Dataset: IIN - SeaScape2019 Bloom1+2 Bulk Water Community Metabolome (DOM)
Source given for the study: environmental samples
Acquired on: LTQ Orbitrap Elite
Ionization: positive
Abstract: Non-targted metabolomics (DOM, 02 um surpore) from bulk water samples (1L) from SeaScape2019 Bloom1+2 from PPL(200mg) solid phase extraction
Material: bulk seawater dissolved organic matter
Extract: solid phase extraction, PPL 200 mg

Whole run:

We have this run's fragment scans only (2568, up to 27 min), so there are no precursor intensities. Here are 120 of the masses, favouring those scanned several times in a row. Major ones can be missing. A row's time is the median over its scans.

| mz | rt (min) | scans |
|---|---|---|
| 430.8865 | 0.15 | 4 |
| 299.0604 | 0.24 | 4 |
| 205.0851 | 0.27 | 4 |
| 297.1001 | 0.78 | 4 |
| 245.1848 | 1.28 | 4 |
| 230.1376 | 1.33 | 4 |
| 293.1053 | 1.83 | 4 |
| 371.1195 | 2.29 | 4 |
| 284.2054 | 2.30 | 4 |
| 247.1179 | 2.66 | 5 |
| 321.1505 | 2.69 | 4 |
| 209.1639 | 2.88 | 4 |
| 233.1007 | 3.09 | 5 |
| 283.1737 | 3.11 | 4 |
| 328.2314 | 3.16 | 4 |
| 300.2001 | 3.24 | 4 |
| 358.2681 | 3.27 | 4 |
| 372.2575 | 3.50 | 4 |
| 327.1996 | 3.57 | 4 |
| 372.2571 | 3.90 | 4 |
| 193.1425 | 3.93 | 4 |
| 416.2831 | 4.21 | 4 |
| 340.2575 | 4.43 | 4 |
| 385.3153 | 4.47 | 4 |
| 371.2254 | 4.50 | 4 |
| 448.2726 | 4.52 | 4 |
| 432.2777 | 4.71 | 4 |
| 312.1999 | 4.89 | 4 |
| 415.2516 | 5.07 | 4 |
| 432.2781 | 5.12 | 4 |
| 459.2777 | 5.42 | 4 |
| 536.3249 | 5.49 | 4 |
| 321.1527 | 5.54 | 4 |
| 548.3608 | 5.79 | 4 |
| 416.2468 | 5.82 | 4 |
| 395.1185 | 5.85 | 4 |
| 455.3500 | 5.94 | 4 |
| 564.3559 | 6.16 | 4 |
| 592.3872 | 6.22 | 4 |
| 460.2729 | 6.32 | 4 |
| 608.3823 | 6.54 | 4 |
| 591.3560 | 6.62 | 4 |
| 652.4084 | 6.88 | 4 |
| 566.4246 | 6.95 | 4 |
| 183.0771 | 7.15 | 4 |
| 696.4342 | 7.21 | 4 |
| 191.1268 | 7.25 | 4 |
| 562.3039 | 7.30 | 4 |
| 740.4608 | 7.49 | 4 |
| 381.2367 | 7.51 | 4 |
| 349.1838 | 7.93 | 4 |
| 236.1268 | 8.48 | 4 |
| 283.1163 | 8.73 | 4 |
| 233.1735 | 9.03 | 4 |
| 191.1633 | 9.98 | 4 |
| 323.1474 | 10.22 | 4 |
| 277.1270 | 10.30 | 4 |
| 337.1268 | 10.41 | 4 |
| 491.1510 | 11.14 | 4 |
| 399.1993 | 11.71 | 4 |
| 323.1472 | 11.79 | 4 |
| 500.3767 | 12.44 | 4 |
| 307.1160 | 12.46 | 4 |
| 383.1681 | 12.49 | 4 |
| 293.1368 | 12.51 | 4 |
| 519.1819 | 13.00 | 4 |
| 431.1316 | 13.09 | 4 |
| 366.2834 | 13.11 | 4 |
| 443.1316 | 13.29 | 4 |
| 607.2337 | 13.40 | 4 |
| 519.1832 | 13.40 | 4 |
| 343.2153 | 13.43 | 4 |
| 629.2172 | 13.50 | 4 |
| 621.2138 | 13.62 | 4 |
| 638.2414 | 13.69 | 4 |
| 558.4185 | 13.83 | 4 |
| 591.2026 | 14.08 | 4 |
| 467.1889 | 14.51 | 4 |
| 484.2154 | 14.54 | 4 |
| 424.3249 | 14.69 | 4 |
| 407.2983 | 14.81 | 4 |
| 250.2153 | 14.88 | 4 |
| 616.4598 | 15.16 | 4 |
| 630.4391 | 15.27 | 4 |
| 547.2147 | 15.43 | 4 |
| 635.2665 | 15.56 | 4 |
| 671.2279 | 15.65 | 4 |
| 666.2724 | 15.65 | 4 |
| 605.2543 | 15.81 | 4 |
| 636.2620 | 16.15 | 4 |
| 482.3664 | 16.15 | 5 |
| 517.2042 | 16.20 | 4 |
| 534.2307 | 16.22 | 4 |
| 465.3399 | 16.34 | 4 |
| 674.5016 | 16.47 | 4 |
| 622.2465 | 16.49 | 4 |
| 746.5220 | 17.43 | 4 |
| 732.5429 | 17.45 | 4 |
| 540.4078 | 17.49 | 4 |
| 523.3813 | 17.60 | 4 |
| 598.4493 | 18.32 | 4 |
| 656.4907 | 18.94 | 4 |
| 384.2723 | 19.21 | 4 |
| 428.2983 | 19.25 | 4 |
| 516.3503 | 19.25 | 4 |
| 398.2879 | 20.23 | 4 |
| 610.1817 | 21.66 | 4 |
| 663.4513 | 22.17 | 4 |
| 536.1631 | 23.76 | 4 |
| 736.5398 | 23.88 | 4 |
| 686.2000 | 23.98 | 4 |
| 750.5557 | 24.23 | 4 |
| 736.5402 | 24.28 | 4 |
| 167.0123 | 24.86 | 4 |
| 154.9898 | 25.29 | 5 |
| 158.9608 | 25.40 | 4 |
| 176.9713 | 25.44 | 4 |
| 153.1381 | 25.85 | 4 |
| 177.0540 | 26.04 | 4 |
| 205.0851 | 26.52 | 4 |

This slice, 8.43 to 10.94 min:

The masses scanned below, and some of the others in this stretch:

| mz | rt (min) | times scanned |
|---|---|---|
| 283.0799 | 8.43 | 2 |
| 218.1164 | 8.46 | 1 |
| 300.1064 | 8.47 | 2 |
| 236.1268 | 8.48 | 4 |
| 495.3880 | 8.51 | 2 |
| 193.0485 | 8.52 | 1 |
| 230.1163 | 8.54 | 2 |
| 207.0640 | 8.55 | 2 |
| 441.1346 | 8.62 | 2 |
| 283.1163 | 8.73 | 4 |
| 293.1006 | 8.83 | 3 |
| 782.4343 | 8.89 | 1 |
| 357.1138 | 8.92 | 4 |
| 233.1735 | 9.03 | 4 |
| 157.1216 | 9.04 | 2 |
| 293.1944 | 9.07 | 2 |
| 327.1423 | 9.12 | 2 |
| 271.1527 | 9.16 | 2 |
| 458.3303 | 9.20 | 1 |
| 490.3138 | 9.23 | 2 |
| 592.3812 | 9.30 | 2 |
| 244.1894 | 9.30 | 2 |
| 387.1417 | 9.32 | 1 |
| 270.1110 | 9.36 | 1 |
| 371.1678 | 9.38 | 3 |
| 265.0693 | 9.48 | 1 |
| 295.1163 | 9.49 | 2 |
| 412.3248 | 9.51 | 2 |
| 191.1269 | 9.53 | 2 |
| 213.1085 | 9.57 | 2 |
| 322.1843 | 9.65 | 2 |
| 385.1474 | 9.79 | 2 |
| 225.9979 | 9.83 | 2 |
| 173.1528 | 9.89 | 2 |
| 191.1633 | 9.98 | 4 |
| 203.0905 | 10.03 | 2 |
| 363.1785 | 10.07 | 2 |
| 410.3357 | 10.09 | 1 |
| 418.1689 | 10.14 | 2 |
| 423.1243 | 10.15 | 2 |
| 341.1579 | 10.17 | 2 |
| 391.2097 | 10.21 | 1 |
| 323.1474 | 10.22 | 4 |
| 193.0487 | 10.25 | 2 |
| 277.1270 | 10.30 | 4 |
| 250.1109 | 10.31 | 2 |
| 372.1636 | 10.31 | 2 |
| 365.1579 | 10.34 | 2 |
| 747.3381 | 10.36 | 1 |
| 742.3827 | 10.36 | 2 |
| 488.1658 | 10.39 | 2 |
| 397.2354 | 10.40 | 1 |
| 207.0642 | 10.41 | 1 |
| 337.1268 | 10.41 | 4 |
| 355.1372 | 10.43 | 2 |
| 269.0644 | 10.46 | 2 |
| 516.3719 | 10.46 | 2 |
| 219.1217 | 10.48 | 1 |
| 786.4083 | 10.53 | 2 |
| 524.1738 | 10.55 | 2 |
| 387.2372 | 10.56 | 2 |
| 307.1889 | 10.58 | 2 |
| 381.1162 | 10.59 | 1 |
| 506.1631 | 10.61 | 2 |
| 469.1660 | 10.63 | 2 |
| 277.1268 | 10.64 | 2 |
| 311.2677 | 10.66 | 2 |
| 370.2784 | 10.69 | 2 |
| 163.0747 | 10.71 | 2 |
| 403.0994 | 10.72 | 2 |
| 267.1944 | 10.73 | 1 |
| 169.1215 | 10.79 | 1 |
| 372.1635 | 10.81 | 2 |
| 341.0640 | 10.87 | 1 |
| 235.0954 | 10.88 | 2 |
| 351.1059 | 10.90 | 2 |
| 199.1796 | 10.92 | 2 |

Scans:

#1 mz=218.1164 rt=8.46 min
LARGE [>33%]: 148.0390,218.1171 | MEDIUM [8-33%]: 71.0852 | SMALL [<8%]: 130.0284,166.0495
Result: Composition C13H16NO2+; not identified further. (p = 1.00).
Fragment ions: 71.0852: C5H11+ | 148.0390: C8H6NO2+ | 218.1171: precursor
Ranked candidates: 2-pentylisoindole-1,3-dione, CCCCCN1C(=O)c2ccccc2C1=O as [M+H]+ 17% | 2-(2,2-dimethylpropyl)isoindole-1,3-dione, CC(C)(C)CN1C(=O)c2ccccc2C1=O as [M+H]+ 5% | 2-[(2S)-2-methylbutyl]isoindole-1,3-dione, CCC(C)CN1C(=O)c2ccccc2C1=O as [M+H]+ 5% | 2-(3-methylbutyl)isoindole-1,3-dione, CC(C)CCN1C(=O)c2ccccc2C1=O as [M+H]+ 5% | 2-(3-methylbutylcarbamoyl)benzoic acid, CC(C)CCNC(=O)c1ccccc1C(=O)O as [M+H-H2O]+ 3% | not listed 65%

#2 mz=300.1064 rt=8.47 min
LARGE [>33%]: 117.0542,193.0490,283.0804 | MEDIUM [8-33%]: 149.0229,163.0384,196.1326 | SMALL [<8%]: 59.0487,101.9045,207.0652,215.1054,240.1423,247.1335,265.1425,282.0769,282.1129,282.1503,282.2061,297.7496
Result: Composition C13H18NO7+; not identified further. (p = 1.00). Likely class: Benzene and substituted derivatives.
Fragment ions: 117.0542: C5H9O3+ | 149.0229: C8H5O3+ | 163.0384: C9H7O3+ | 193.0490: C10H9O4+ | 283.0804: C13H15O7+

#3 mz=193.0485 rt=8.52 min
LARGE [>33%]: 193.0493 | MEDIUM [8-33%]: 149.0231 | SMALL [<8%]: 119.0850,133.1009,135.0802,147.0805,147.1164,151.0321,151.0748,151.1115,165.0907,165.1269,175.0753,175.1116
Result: Composition C10H9O4+; not identified further. May be an in-source fragment. (p = 0.98).
Fragment ions: 149.0231: C8H5O3+ | 193.0493: precursor

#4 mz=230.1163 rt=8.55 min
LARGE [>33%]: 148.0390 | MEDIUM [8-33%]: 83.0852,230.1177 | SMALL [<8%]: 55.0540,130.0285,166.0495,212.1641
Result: Composition C14H16NO2+; not identified further. (p = 1.00).
Fragment ions: 83.0852: C6H11+ | 148.0390: C8H6NO2+ | 230.1177: precursor
Ranked candidates: 2-cyclohexylisoindole-1,3-dione, O=C1c2ccccc2C(=O)N1C1CCCCC1 as [M+H]+ 46% | 2-(cyclohexylcarbamoyl)benzoic acid, O=C(O)c1ccccc1C(=O)NC1CCCCC1 as [M+H-H2O]+ 3% | not listed 51%

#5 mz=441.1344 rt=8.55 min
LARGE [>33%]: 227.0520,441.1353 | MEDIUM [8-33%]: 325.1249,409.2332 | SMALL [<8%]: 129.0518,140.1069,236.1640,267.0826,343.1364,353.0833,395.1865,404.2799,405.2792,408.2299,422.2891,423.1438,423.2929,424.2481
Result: C18H26NaO11+; most likely C18H26O11 as [M+Na]+. No structure assigned. (p = 0.96). Likely class: Carboxylic acids and derivatives.
Fragment ions: 129.0518: C4H10NaO3+ | 227.0520: C8H12NaO6+ | 325.1249: C14H22NaO7+ | 441.1353: precursor

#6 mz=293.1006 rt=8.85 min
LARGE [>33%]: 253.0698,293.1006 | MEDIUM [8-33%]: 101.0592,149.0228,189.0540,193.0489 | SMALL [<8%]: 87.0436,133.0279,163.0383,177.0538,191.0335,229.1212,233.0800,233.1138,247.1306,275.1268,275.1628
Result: Composition C15H17O6+; not identified further. (p = 0.98).
Fragment ions: 87.0436: C4H7O2+ | 101.0592: C5H9O2+ | 133.0279: C8H5O2+ | 149.0228: C8H5O3+ | 189.0540: C11H9O3+ | 193.0489: C10H9O4+ | 253.0698: C12H13O6+ | 293.1006: precursor

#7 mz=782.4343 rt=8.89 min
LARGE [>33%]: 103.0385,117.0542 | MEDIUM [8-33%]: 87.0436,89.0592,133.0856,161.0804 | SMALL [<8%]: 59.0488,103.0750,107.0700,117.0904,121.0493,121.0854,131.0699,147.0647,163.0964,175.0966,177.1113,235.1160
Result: [M+NH4]+ of C33H64O19; best candidate, uncertain: COC(=O)COCCOCCOCCOCCOCCOCCOCCOCCOCCOCCOCCOCCOCCOCCOCC(=O)O. (p = 0.66). Likely class: Carboxylic acids and derivatives.
Fragment ions: 59.0488: C3H7O+ | 87.0436: C4H7O2+ | 89.0592: C4H9O2+ | 103.0385: C4H7O3+ | 117.0542: C5H9O3+ | 133.0856: C6H13O3+ | 147.0647: C6H11O4+ | 161.0804: C7H13O4+
Ranked candidates for C33H64O19 [M+NH4]+: COC(=O)COCCOCCOCCOCCOCCOCCOCCOCCOCCOCCOCCOCCOCCOCCOCC(=O)O 66% | not listed 34%

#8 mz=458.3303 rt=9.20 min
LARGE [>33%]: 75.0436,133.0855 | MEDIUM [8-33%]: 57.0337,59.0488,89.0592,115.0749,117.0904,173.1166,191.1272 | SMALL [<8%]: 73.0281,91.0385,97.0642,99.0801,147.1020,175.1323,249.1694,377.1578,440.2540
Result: C21H48NO9+; most likely C21H44O9 as [M+NH4]+. No structure assigned. (p = 0.91).
Fragment ions: 57.0337: C3H5O+ | 59.0488: C3H7O+ | 73.0281: C3H5O2+ | 75.0436: C3H7O2+ | 89.0592: C4H9O2+ | 91.0385: C3H7O3+ | 99.0801: C6H11O+ | 115.0749: C6H11O2+ | 117.0904: C6H13O2+ | 133.0855: C6H13O3+ | 173.1166: C9H17O3+ | 175.1323: C9H19O3+ | 191.1272: C9H19O4+ | 249.1694: C12H25O5+
Ranked candidates for C21H44O9 [M+NH4]+: CC(O)COC(C)COCC(COCC(C)OCC(C)O)OCC(C)OCC(C)O 18% | CC(CO)OCC(C)OCC(C)OCC(C)OCC(C)OCC(C)OCC(O)CO 11% | not listed 71%

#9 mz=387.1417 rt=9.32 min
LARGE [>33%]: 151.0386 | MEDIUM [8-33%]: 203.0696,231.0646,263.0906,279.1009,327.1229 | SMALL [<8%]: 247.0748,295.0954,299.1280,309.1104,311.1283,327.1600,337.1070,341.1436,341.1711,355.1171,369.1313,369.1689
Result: Composition C21H23O7+; not identified further. (p = 0.98).
Fragment ions: 151.0386: C8H7O3+ | 203.0696: C12H11O3+ | 231.0646: C13H11O4+ | 263.0906: C14H15O5+ | 279.1009: C18H15O3+ | 295.0954: C18H15O4+ | 309.1104: C19H17O4+ | 327.1229: C19H19O5+ | 337.1070: C20H17O5+ | 355.1171: C20H19O6+ | 369.1313: C21H21O6+

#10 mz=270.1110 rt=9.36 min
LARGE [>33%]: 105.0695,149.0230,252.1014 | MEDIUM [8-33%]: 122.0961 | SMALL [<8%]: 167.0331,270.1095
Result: C16H16NO3+; most likely C16H15NO3 as [M+H]+. No structure assigned. (p = 1.00). Likely class: Benzene and substituted derivatives.
Fragment ions: 105.0695: C8H9+ | 122.0961: C8H12N+ | 149.0230: C8H5O3+ | 252.1014: C16H14NO2+ | 270.1095: precursor
Ranked candidates for C16H15NO3 [M+H]+: N-Phenethyl-phthalamic acid, O=C(O)c1ccccc1C(=O)NCCc1ccccc1 48% | not listed 52%

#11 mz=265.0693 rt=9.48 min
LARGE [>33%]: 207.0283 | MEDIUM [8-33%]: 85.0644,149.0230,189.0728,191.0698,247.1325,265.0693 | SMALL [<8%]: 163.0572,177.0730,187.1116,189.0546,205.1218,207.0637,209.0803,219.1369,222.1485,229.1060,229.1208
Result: Tentative composition C13H13O6+. (p = 0.85).
Fragment ions: 85.0644: C5H9O+ | 149.0230: C8H5O3+ | 191.0698: C11H11O3+ | 207.0283: C10H7O5+ | 265.0693: precursor
Ranked candidates for C13H12O6 [M+H]+: C=CCOC(=O)c1ccccc1C(=O)OCC(=O)O (in silico) 12% | C=CCOC(=O)c1ccc(C(=O)OC2OCO2)cc1 4% | C=CCOC(=O)c1ccccc1C(=O)OC1OCO1 3% | not listed 81%

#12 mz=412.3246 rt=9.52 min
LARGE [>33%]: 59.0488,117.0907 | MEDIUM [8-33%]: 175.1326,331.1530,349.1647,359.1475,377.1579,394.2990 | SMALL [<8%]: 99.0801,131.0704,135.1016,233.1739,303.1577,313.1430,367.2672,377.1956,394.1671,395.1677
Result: C20H46NO7+; most likely C20H42O7 as [M+NH4]+. No structure assigned. (p = 0.93). Likely class: Organooxygen compounds.
Fragment ions: 59.0488: C3H7O+ | 99.0801: C6H11O+ | 117.0907: C6H13O2+ | 131.0704: C6H11O3+ | 135.1016: C6H15O3+ | 175.1326: C9H19O3+ | 367.2672: C18H39O7+
Ranked candidates for C20H42O7 [M+NH4]+: CCOC(C)COC(C)COC(C)COC(C)COC(C)COC(C)CO 34% | CCOCC(C)OCC(C)OCC(C)OCC(C)OCC(C)OCC(C)O 19% | not listed 47%

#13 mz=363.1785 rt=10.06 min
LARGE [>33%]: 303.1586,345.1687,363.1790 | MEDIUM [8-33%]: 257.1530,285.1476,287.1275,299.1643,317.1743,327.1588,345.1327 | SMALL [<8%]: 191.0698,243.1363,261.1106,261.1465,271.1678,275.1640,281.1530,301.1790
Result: C20H27O6+; most likely C20H26O6 as [M+H]+. No structure assigned. (p = 0.96).
Fragment ions: 191.0698: C11H11O3+ | 243.1363: C16H19O2+ | 257.1530: C17H21O2+ | 261.1106: C15H17O4+ | 271.1678: C18H23O2+ | 275.1640: C17H23O3+ | 281.1530: C19H21O2+ | 285.1476: C18H21O3+ | 287.1275: C17H19O4+ | 299.1643: C19H23O3+ | 301.1790: C19H25O3+ | 303.1586: C18H23O4+ | 317.1743: C19H25O4+ | 327.1588: C20H23O4+ | 345.1687: C20H25O5+ | 363.1790: precursor

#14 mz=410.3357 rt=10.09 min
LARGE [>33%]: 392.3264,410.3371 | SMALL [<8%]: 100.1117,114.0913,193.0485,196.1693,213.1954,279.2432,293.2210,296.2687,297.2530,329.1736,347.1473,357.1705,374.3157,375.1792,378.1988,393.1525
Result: Tentative composition C23H44N3O3+. (p = 0.89).
Fragment ions: 100.1117: C6H14N+ | 213.1954: C12H25N2O+ | 279.2432: C17H31N2O+ | 392.3264: C23H42N3O2+ | 410.3371: precursor

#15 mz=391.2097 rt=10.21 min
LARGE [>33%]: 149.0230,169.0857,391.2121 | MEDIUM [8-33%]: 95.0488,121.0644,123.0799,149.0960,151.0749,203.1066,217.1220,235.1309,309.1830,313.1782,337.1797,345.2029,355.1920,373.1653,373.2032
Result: Composition C22H31O6+; not identified further. (p = 1.00).
Fragment ions: 95.0488: C6H7O+ | 121.0644: C8H9O+ | 123.0799: C8H11O+ | 149.0230: C8H5O3+ | 149.0960: C10H13O+ | 151.0749: C9H11O2+ | 169.0857: C9H13O3+ | 203.1066: C13H15O2+ | 217.1220: C14H17O2+ | 309.1830: C21H25O2+ | 313.1782: C20H25O3+ | 337.1797: C22H25O3+ | 391.2121: precursor

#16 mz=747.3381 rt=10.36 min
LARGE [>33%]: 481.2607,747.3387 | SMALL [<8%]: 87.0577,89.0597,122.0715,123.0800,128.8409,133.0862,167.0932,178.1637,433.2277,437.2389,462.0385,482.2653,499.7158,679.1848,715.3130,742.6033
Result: C33H56NaO17+; most likely C33H56O17 as [M+Na]+. No structure assigned. This ion alone may not settle the call. (p = 0.78).
Fragment ions: 123.0800: C8H11O+ | 481.2607: C20H42NaO11+ | 715.3130: C32H52NaO16+ | 747.3387: precursor

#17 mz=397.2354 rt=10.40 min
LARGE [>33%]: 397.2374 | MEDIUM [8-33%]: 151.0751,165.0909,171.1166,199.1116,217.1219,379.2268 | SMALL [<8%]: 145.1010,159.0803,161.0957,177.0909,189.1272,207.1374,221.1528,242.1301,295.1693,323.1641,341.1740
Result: Composition C25H33O4+; not identified further. (p = 1.00).
Fragment ions: 145.1010: C11H13+ | 151.0751: C9H11O2+ | 159.0803: C11H11O+ | 161.0957: C11H13O+ | 165.0909: C10H13O2+ | 171.1166: C13H15+ | 177.0909: C11H13O2+ | 189.1272: C13H17O+ | 199.1116: C14H15O+ | 207.1374: C13H19O2+ | 217.1219: C14H17O2+ | 221.1528: C14H21O2+ | 242.1301: C16H18O2+• | 295.1693: C20H23O2+ | 323.1641: C21H23O3+ | 341.1740: C21H25O4+ | 379.2268: C25H31O3+ | 397.2374: precursor

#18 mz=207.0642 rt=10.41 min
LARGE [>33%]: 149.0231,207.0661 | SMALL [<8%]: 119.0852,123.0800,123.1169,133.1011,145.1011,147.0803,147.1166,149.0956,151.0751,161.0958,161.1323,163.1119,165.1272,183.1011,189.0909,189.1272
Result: Composition C11H11O4+; not identified further. (p = 0.99). Likely class: Benzene and substituted derivatives.
Fragment ions: 149.0231: C8H5O3+ | 207.0661: precursor
Ranked candidates for C11H10O4 [M+H]+: 2-prop-2-enoxycarbonylbenzoic acid, C=CCOC(=O)c1ccccc1C(=O)O 15% | not listed 85%

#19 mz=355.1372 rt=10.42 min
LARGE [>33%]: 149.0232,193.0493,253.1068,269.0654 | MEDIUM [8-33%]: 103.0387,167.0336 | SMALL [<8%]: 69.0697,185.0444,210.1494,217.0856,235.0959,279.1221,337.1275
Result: C17H23O8+; most likely C17H22O8 as [M+H]+. No structure assigned. (p = 0.89). Likely class: Benzene and substituted derivatives.
Fragment ions: 103.0387: C4H7O3+ | 149.0232: C8H5O3+ | 167.0336: C8H7O4+ | 193.0493: C10H9O4+ | 217.0856: C13H13O3+ | 253.1068: C13H17O5+ | 269.0654: C12H13O7+ | 279.1221: C15H19O5+ | 337.1275: C17H21O7+

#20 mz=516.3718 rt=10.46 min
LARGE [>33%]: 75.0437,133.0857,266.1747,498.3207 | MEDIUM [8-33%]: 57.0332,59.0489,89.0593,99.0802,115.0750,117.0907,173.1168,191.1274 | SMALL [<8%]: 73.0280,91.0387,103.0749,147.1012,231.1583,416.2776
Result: Composition C24H54NO10+; not identified further. (p = 0.95).
Fragment ions: 57.0332: C3H5O+ | 59.0489: C3H7O+ | 73.0280: C3H5O2+ | 75.0437: C3H7O2+ | 89.0593: C4H9O2+ | 91.0387: C3H7O3+ | 99.0802: C6H11O+ | 103.0749: C5H11O2+ | 115.0750: C6H11O2+ | 117.0907: C6H13O2+ | 133.0857: C6H13O3+ | 147.1012: C7H15O3+ | 173.1168: C9H17O3+ | 191.1274: C9H19O4+ | 231.1583: C12H23O4+ | 266.1747: C15H24NO3+

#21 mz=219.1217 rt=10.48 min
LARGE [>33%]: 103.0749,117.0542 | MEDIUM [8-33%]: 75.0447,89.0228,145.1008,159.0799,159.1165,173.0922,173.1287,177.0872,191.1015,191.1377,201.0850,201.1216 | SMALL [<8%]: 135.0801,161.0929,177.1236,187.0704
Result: Fragments with one fitting formula: 159.1165 C12H15+, 145.1008 C11H13+, 117.0542 C5H9O3+, 103.0749 C5H11O2+, 89.0228 C3H5O3+. Tentative formulas, best first: C10H19O5+ 0.23.

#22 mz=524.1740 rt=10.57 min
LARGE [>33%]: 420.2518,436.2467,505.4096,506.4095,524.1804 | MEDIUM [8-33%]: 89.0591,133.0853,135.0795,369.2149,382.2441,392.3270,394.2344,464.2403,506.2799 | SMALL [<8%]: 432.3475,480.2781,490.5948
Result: Tentative composition C24H30NO12+. This ion alone may not settle the call.

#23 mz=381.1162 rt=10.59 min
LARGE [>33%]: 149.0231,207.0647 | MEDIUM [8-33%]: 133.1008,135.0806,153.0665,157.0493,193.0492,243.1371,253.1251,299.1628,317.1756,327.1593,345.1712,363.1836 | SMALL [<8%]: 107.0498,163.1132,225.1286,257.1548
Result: Composition C18H21O9+; not identified further. (p = 0.90).
Fragment ions: 107.0498: C7H7O+ | 133.1008: C10H13+ | 135.0806: C9H11O+ | 149.0231: C8H5O3+ | 157.0493: C7H9O4+ | 193.0492: C10H9O4+ | 207.0647: C11H11O4+

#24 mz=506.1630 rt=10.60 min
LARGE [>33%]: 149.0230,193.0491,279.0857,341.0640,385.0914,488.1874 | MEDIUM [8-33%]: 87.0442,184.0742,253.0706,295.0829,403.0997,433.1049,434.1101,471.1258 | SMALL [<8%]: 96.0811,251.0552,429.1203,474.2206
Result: Composition C24H28NO11+; not identified further. (p = 0.98).
Fragment ions: 87.0442: C4H7O2+ | 149.0230: C8H5O3+ | 193.0491: C10H9O4+ | 251.0552: C12H11O6+ | 253.0706: C12H13O6+ | 279.0857: C14H15O6+ | 341.0640: C18H13O7+ | 385.0914: C20H17O8+ | 403.0997: C20H19O9+ | 471.1258: C24H23O10+

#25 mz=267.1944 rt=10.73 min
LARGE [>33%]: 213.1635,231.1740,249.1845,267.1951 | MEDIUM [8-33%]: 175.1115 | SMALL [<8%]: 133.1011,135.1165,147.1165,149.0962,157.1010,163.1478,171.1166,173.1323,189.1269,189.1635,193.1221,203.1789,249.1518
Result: C16H27O3+; most likely C16H26O3 as [M+H]+. No structure assigned. (p = 0.94).
Fragment ions: 171.1166: C13H15+ | 173.1323: C13H17+ | 189.1269: C13H17O+ | 189.1635: C14H21+ | 213.1635: C16H21+ | 231.1740: C16H23O+ | 249.1845: C16H25O2+ | 267.1951: precursor

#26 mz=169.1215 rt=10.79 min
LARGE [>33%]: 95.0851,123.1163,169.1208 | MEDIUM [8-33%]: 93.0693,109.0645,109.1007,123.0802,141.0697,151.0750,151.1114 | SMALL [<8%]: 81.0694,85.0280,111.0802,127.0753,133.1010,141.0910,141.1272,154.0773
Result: Composition C10H17O2+; not identified further. (p = 1.00).
Fragment ions: 81.0694: C6H9+ | 85.0280: C4H5O2+ | 93.0693: C7H9+ | 95.0851: C7H11+ | 109.0645: C7H9O+ | 109.1007: C8H13+ | 111.0802: C7H11O+ | 123.0802: C8H11O+ | 123.1163: C9H15+ | 127.0753: C7H11O2+ | 133.1010: C10H13+ | 141.1272: C9H17O+ | 151.1114: C10H15O+ | 169.1208: precursor

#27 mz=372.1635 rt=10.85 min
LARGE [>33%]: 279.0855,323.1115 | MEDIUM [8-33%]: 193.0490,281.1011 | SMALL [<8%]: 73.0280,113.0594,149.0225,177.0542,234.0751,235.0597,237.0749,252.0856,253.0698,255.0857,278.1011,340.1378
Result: C17H26NO8+; most likely C17H22O8 as [M+NH4]+. No structure assigned. (p = 0.76).
Fragment ions: 73.0280: C3H5O2+ | 193.0490: C10H9O4+ | 253.0698: C12H13O6+ | 255.0857: C12H15O6+ | 279.0855: C14H15O6+ | 281.1011: C14H17O6+ | 323.1115: C16H19O7+ | 340.1378: C16H22NO7+

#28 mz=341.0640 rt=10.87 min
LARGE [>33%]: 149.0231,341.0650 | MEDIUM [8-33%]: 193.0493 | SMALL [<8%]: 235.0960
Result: Composition C18H13O7+; not identified further. (p = 0.96).
Fragment ions: 149.0231: C8H5O3+ | 193.0493: C10H9O4+ | 341.0650: precursor

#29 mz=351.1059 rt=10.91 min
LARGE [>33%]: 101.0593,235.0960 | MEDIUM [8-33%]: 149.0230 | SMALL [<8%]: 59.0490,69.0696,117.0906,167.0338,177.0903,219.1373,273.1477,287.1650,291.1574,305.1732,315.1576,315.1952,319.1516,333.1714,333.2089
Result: Tentative composition C17H19O8+. (p = 0.61).
Fragment ions: 69.0696: C5H9+ | 101.0593: C5H9O2+ | 149.0230: C8H5O3+ | 167.0338: C8H7O4+ | 235.0960: C13H15O4+

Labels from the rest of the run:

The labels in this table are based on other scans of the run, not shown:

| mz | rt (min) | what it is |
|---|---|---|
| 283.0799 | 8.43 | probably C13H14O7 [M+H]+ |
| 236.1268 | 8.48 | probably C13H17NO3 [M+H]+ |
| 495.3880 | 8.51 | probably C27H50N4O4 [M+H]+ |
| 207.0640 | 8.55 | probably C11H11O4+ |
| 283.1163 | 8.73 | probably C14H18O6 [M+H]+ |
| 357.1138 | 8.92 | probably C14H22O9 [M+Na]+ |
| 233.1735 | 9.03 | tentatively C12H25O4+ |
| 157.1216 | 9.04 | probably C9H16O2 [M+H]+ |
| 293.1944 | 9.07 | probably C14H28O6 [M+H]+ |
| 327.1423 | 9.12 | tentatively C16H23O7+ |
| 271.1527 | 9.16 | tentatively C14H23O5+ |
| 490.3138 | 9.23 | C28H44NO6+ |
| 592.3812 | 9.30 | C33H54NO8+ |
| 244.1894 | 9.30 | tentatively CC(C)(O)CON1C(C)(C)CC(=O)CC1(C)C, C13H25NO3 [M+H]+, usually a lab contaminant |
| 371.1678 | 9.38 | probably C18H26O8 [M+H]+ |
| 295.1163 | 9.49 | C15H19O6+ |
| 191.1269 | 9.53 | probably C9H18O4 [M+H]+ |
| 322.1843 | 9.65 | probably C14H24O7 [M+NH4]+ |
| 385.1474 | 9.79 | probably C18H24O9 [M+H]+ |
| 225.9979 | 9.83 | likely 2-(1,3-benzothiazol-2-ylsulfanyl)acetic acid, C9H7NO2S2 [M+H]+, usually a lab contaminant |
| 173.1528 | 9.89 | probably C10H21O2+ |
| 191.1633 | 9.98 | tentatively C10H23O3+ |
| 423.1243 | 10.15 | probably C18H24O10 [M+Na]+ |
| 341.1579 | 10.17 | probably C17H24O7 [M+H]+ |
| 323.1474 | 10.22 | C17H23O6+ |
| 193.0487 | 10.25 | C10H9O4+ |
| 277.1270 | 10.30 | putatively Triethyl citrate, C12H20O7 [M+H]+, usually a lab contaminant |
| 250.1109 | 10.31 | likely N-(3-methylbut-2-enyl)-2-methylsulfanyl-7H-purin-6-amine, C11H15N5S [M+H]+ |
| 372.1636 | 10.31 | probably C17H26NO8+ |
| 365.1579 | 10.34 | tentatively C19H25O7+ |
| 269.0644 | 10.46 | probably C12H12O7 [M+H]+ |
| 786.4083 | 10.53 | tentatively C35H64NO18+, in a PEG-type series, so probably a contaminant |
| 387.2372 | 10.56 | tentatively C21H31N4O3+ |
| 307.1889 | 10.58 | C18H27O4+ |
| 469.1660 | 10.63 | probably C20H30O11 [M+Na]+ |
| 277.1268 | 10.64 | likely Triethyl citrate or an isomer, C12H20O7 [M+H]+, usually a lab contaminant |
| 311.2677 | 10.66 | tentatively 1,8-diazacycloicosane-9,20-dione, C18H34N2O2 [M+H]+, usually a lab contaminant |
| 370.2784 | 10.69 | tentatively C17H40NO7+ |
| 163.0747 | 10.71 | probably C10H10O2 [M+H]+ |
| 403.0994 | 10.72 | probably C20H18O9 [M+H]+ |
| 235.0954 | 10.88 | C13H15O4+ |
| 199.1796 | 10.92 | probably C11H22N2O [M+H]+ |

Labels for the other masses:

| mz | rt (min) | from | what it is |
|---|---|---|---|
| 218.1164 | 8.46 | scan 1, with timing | probably [M+H-H2O]+ of the molecule that gives 236.1268 (C13H17NO3) |
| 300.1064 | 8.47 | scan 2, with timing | probably [M+NH4]+ of the molecule that gives 283.0799 (C13H14O7) |
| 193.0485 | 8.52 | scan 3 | C10H9O4+ |
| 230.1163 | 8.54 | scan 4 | C14H16NO2+ |
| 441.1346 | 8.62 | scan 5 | probably C18H26O11 [M+Na]+ |
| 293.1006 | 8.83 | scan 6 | C15H17O6+ |
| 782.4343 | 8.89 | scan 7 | tentatively COC(=O)COCCOCCOCCOCCOCCOCCOCCOCCOCCOCCOCCOCCOCCOCCOCC(=O)O, C33H64O19 [M+NH4]+, usually a lab contaminant |
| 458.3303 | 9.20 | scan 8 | probably C21H44O9 [M+NH4]+ |
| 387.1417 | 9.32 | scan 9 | C21H23O7+ |
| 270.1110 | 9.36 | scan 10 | probably C16H15NO3 [M+H]+ |
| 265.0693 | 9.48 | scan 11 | tentatively C13H13O6+ |
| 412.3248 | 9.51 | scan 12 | probably C20H42O7 [M+NH4]+ |
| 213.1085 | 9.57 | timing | probably [M+Na]+ of the molecule that gives 191.1269 (C9H18O4) |
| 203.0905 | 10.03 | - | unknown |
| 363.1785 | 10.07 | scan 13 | probably C20H26O6 [M+H]+ |
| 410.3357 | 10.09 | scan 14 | tentatively C23H44N3O3+ |
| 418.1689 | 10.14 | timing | probably [M+NH4]+ of the molecule that gives 423.1243 (C18H24O10) |
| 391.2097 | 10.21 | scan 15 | C22H31O6+ |
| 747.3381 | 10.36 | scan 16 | probably C33H56O17 [M+Na]+ |
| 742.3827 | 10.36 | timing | probably [M+NH4]+ of the molecule that gives 747.3381 (C33H56O17) |
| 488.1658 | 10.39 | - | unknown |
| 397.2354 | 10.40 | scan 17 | C25H33O4+ |
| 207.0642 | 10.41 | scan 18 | C11H11O4+ |
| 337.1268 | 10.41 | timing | probably [M+H-H2O]+ of the molecule that gives 355.1372 (C17H22O8) |
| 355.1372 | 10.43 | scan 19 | probably C17H22O8 [M+H]+ |
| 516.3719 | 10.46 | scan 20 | C24H54NO10+ |
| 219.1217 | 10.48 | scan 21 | unknown |
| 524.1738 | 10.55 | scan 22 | tentatively C24H30NO12+ |
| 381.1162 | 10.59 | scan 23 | C18H21O9+ |
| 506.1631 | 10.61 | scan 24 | C24H28NO11+ |
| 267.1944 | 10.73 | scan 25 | probably C16H26O3 [M+H]+ |
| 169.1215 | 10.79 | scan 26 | C10H17O2+ |
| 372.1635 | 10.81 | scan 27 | probably C17H22O8 [M+NH4]+ |
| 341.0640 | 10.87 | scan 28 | C18H13O7+ |
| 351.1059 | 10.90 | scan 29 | tentatively C17H19O8+ |

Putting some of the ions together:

- At 8.43 min, 2 masses probably come from one molecule, C13H14O7: 283.0799 [M+H]+ and 300.1064 [M+NH4]+.
- At 8.48 min, 2 masses probably come from one molecule, C13H17NO3: 236.1268 [M+H]+ and 218.1164 [M+H-H2O]+.
- At 9.53 min, 2 masses probably come from one molecule, C9H18O4: 191.1269 [M+H]+ and 213.1085 [M+Na]+.
- At 10.15 min, 2 masses probably come from one molecule, C18H24O10: 423.1243 [M+Na]+ and 418.1689 [M+NH4]+.
- At 10.36 min, 2 masses probably come from one molecule, C33H56O17: 747.3381 [M+Na]+ and 742.3827 [M+NH4]+.
- At 10.43 min, 2 masses probably come from one molecule, C17H22O8: 355.1372 [M+H]+ and 337.1268 [M+H-H2O]+.